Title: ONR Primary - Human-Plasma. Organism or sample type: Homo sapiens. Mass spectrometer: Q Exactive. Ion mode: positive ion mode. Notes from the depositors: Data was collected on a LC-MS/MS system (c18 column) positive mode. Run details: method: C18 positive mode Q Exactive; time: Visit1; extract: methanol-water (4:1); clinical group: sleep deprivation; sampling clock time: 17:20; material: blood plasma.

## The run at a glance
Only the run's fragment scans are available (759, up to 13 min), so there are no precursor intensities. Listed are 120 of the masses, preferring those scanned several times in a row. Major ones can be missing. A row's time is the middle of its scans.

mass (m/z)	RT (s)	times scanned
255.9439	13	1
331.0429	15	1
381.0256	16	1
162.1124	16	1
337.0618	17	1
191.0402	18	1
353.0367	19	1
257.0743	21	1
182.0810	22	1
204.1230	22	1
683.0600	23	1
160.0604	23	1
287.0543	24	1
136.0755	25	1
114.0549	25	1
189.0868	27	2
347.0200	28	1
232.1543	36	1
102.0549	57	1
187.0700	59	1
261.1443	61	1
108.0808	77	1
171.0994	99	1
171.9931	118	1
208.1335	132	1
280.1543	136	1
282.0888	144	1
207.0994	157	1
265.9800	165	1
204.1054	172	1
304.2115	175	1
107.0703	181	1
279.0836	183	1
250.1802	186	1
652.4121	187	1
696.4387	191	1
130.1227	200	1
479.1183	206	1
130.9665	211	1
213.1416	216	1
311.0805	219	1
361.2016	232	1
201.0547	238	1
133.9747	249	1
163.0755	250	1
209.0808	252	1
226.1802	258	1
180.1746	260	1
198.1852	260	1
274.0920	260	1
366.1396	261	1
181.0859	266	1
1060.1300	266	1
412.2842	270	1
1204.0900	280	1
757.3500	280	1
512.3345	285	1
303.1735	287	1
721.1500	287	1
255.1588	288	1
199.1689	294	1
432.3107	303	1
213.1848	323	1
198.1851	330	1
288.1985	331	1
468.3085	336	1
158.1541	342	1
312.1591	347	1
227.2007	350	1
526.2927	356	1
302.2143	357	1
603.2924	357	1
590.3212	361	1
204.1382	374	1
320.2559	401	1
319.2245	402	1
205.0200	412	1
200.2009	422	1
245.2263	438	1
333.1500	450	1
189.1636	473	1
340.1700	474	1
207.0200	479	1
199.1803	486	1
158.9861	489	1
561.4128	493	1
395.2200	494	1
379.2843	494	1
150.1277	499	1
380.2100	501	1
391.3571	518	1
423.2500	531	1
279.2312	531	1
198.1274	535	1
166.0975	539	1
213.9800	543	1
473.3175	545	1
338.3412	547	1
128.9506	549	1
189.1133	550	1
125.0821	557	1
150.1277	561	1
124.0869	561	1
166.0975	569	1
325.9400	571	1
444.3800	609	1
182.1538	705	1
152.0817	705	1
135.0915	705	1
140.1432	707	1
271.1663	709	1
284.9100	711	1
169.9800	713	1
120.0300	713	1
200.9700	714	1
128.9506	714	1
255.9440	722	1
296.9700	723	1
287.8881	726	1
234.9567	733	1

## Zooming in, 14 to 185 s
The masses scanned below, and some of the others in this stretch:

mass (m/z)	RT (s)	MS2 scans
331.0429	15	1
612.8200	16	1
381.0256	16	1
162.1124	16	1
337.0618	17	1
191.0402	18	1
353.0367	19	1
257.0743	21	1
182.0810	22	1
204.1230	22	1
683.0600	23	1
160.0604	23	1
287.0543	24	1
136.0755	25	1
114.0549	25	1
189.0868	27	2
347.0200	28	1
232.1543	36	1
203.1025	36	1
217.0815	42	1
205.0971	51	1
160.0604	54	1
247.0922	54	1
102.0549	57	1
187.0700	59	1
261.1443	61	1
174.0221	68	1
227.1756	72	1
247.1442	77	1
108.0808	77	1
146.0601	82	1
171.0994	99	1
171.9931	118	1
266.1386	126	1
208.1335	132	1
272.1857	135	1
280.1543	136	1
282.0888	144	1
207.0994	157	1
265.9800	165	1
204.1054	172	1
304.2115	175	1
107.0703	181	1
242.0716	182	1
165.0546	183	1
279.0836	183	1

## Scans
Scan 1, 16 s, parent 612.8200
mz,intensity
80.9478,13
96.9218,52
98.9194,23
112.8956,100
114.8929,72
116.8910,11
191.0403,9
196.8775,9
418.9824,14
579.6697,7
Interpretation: Reads as inorganic or metal-containing ion.

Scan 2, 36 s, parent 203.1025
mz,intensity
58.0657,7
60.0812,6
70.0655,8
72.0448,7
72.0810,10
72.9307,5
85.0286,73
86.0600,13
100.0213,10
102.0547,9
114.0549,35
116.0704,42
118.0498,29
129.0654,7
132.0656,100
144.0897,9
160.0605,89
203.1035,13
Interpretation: Composition C8H15N2O4+; not identified further.
Fragment ions:
58.0657: C3H8N+ (C5H7NO4 lost)
60.0812: C3H10N+ (C5H5NO4 lost)
70.0655: C4H8N+ (C4H7NO4 lost)
72.0448: C3H6NO+ (C5H9NO3 lost)
72.0810: C4H10N+ (C4H5NO4 lost)
85.0286: C4H5O2+ (C4H10N2O2 lost)
86.0600: C4H8NO+ (C4H7NO3 lost)
102.0547: C4H8NO2+ (C4H7NO2 lost)
114.0549: C5H8NO2+ (C3H7NO2 lost)
116.0704: C5H10NO2+ (C3H5NO2 lost)
118.0498: C4H8NO3+ (C4H7NO lost)
129.0654: C5H9N2O2+ (C3H6O2 lost)
132.0656: C5H10NO3+ (C3H5NO lost)
160.0605: C6H10NO4+ (C2H5N lost)
203.1035: precursor

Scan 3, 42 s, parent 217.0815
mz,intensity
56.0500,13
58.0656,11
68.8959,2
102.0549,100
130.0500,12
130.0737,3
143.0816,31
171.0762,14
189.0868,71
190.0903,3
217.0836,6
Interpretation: C8H13N2O5+; most likely C8H12N2O5 as [M+H]+. No structure assigned.
Possible structures (probability):
2-[4-(carboxymethyl)-3-oxopiperazin-1-yl]acetic acid, O=C(O)CN1CCN(CC(=O)O)C(=O)C1 as [M+H]+ (29%)
Ethylenediaminetriacetic acid, O=C(O)CNCCN(CC(=O)O)CC(=O)O as [M+H-H2O]+ (18%)
other (53%)
Fragment ions:
56.0500: C3H6N+ (C5H7NO5 lost)
58.0656: C3H8N+ (C5H5NO5 lost)
102.0549: C4H8NO2+ (C4H5NO3 lost)
130.0500: C5H8NO3+ (C3H5NO2 lost)
143.0816: C6H11N2O2+ (C2H2O3 lost)
171.0762: C7H11N2O3+ (CH2O2 lost)
189.0868: C7H13N2O4+ (CO lost)
217.0836: precursor

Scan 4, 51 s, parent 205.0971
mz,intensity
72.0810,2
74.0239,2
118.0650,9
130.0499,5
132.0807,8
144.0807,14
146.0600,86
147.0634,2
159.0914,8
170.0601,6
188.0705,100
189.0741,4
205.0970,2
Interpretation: Putatively Tryptophan (C11H12N2O2, [M+H]+): NC(Cc1c[nH]c2ccccc12)C(=O)O The isomer O=C(O)CNCc1c[nH]c2ccccc12 fits about as well.
Fragment ions:
74.0239: C2H4NO2+ (C9H9N lost)
118.0650: C8H8N+ (C3H5NO2 lost)
132.0807: C9H10N+ (C2H3NO2 lost)
144.0807: C10H10N+ (CH3NO2 lost)
146.0600: C9H8NO+ (C2H5NO lost)
159.0914: C10H11N2+ (CH2O2 lost)
170.0601: C11H8NO+ (H2O + NH3 lost)
188.0705: C11H10NO2+ (NH3 lost)
205.0970: precursor

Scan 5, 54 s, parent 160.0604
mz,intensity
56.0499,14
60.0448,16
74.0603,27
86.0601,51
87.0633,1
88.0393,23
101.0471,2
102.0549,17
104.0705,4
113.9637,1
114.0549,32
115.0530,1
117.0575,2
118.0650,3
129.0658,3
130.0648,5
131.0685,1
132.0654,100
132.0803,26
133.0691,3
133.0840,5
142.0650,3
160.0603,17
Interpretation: Composition C6H10NO4+; not identified further. Possibly formed in the source.
Fragment ions:
56.0499: C3H6N+ (C3H4O4 lost)
60.0448: C2H6NO+ (C4H4O3 lost)
74.0603: C3H8NO+ (C3H2O3 lost)
86.0601: C4H8NO+ (C2H2O3 lost)
88.0393: C3H6NO2+ (C3H4O2 lost)
102.0549: C4H8NO2+ (C2H2O2 lost)
104.0705: C4H10NO2+ (C2O2 lost)
114.0549: C5H8NO2+ (CH2O2 lost)
132.0654: C5H10NO3+ (CO lost)
160.0603: precursor

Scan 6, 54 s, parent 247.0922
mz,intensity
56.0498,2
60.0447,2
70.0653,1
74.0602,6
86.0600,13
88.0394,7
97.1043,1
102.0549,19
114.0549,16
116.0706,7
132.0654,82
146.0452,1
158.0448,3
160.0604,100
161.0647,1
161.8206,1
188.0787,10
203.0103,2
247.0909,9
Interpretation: Composition C9H15N2O6+; not identified further. Likely class: Carboxylic acids and derivatives.
Possible structures (probability):
O=C(O)CN(CO)CCN(CC(=O)O)CC(=O)O as [M+H-H2O]+ (17%)
C=[N+](CCN(CC(=O)O)CC(=O)O)CC(=O)O as [M]+ (6%)
other (77%)
Fragment ions:
74.0602: C3H8NO+ (C6H7NO5 lost)
86.0600: C4H8NO+ (C5H7NO5 lost)
88.0394: C3H6NO2+ (C6H9NO4 lost)
102.0549: C4H8NO2+ (C5H7NO4 lost)
114.0549: C5H8NO2+ (C4H7NO4 lost)
116.0706: C5H10NO2+ (C4H5NO4 lost)
132.0654: C5H10NO3+ (C4H5NO3 lost)
160.0604: C6H10NO4+ (C3H5NO2 lost)
247.0909: precursor

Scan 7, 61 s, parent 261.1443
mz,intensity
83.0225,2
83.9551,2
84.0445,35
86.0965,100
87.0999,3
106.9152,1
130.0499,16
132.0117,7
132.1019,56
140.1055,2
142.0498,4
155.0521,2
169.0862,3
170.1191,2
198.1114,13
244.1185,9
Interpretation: [M+H]+, C11H20N2O5, CC(C)CC(NC(=O)CCC(N)C(=O)O)C(=O)O, gamma-Glutamylleucine [level 2] Regioisomers cannot be ruled out by MS2.
Fragment ions:
84.0445: C4H6NO+ (C7H15NO4 lost)
86.0965: C5H12N+ (C6H9NO5 lost)
130.0499: C5H8NO3+ (C6H13NO2 lost)
132.1019: C6H14NO2+ (C5H7NO3 lost)
142.0498: C6H8NO3+ (C5H13NO2 lost)
169.0862: C9H13O3+ (C2H8N2O2 lost)
198.1114: C10H16NO3+ (CH5NO2 lost)
244.1185: C11H18NO5+ (NH3 lost)

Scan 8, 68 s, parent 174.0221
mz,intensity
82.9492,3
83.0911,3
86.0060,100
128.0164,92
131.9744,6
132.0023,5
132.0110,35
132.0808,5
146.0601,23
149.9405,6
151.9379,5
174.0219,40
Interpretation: C6H8NO3S+; most likely C6H7NO3S as [M+H]+. No structure assigned.
Possible structures for C6H7NO3S [M+H]+ (probability):
CC(=O)C1=NC(C(=O)O)CS1 (in silico) (21%)
7-oxo-4-thia-1-azabicyclo[3.2.0]heptane-2-carboxylic acid, O=C(O)C1CSC2CC(=O)N21 (7%)
other (72%)
Fragment ions:
86.0060: C3H4NS+ (C3H4O3 lost)
128.0164: C5H6NOS+ (CH2O2 lost)
131.9744: C3H2NO3S+ (C3H6 lost)
132.0110: C4H6NO2S+ (C2H2O lost)
174.0219: precursor

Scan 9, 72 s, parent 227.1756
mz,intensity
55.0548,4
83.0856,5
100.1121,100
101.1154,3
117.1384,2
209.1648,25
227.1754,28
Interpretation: Composition C12H23N2O2+; not identified further.
Fragment ions:
83.0856: C6H11+ (C6H12N2O2 lost)
100.1121: C6H14N+ (C6H9NO2 lost)
209.1648: C12H21N2O+ (H2O lost)
227.1754: precursor

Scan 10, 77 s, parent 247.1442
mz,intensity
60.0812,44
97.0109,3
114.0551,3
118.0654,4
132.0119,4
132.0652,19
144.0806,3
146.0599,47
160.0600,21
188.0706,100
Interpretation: Composition C14H19N2O2+; not identified further. Likely class: Carboxylic acids and derivatives.
Fragment ions:
60.0812: C3H10N+ (C11H9NO2 lost)
146.0599: C9H8NO+ (C5H11NO lost)
188.0706: C11H10NO2+ (C3H9N lost)

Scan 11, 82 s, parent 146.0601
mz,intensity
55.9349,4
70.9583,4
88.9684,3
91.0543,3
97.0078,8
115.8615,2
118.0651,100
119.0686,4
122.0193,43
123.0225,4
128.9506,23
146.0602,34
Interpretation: Composition C9H8NO+; not identified further. Likely class: Indoles and derivatives.
Fragment ions:
118.0651: C8H8N+ (CO lost)
146.0602: precursor

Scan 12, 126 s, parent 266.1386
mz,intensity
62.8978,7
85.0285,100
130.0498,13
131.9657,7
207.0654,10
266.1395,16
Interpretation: Composition C14H20NO4+; not identified further.
Fragment ions:
85.0285: C4H5O2+ (C10H15NO2 lost)
130.0498: C5H8NO3+ (C9H12O lost)
207.0654: C11H11O4+ (C3H9N lost)
266.1395: precursor

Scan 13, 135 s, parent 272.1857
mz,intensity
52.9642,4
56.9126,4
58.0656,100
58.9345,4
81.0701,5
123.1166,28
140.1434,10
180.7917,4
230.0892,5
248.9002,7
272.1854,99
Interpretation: C14H26NO4+; most likely C14H25NO4 as [M+H]+. No structure assigned. Likely class: Fatty Acyls.
Possible structures for C14H25NO4 [M+H]+ (probability):
COC(=O)CCC(=O)OC1CC(C)(C)NC(C)(C)C1 (25%)
CC1(C)CC(OC(=O)CCCC(=O)O)CC(C)(C)N1 (23%)
CC(CC(=O)OC1CC(C)(C)NC(C)(C)C1)C(=O)O (4%)
other (48%)
Fragment ions:
58.0656: C3H8N+
81.0701: C6H9+ (C8H17NO4 lost)
123.1166: C9H15+ (C5H11NO4 lost)
140.1434: C9H18N+ (C5H8O4 lost)
272.1854: precursor

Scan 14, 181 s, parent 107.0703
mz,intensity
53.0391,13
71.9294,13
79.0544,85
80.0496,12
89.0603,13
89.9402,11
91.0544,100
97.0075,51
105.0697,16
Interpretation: C4H11O3+; most likely C4H10O3 as [M+H]+. No structure assigned. Much of the strong signal is not assigned to this ion.

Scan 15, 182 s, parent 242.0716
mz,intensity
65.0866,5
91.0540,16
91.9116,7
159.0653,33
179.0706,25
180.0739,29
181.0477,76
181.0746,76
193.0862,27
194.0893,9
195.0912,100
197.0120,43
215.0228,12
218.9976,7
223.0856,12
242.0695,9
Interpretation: No annotation.

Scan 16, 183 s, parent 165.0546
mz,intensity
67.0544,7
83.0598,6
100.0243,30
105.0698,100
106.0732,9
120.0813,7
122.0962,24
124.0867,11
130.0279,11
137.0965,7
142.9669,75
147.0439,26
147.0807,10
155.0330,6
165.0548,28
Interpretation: Composition C9H9O3+; not identified further.

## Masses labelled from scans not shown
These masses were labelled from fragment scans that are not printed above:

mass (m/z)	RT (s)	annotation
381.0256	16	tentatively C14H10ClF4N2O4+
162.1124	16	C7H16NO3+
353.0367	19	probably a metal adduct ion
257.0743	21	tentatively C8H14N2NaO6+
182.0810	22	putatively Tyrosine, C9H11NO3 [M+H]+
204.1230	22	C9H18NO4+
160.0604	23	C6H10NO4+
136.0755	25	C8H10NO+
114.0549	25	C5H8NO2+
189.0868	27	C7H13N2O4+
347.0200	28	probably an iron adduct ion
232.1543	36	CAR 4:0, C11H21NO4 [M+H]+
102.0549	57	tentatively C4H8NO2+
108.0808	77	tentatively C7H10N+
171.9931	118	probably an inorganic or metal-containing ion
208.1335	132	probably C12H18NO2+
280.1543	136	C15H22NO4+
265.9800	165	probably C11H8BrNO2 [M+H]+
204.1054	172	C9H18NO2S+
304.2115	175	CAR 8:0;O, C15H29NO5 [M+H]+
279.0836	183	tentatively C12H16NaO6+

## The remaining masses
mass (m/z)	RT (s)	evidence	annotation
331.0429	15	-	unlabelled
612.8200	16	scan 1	probably an inorganic or metal-containing ion
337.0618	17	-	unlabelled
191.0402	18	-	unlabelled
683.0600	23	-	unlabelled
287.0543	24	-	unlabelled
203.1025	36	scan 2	C8H15N2O4+
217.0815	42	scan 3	probably C8H12N2O5 [M+H]+
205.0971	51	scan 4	putatively Tryptophan or an isomer, C11H12N2O2 [M+H]+
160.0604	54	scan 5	C6H10NO4+
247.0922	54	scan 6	C9H15N2O6+
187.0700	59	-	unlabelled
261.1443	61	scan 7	putatively gamma-Glutamylleucine or an isomer, C11H20N2O5 [M+H]+
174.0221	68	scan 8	probably C6H7NO3S [M+H]+
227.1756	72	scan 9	C12H23N2O2+
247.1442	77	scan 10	C14H19N2O2+
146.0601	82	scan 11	C9H8NO+
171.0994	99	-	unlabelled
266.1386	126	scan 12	C14H20NO4+
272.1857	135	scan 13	probably C14H25NO4 [M+H]+
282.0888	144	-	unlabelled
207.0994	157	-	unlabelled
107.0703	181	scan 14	probably C4H10O3 [M+H]+ (the spectrum may be mixed)
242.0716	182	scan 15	unlabelled
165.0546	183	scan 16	probably C9H9O3+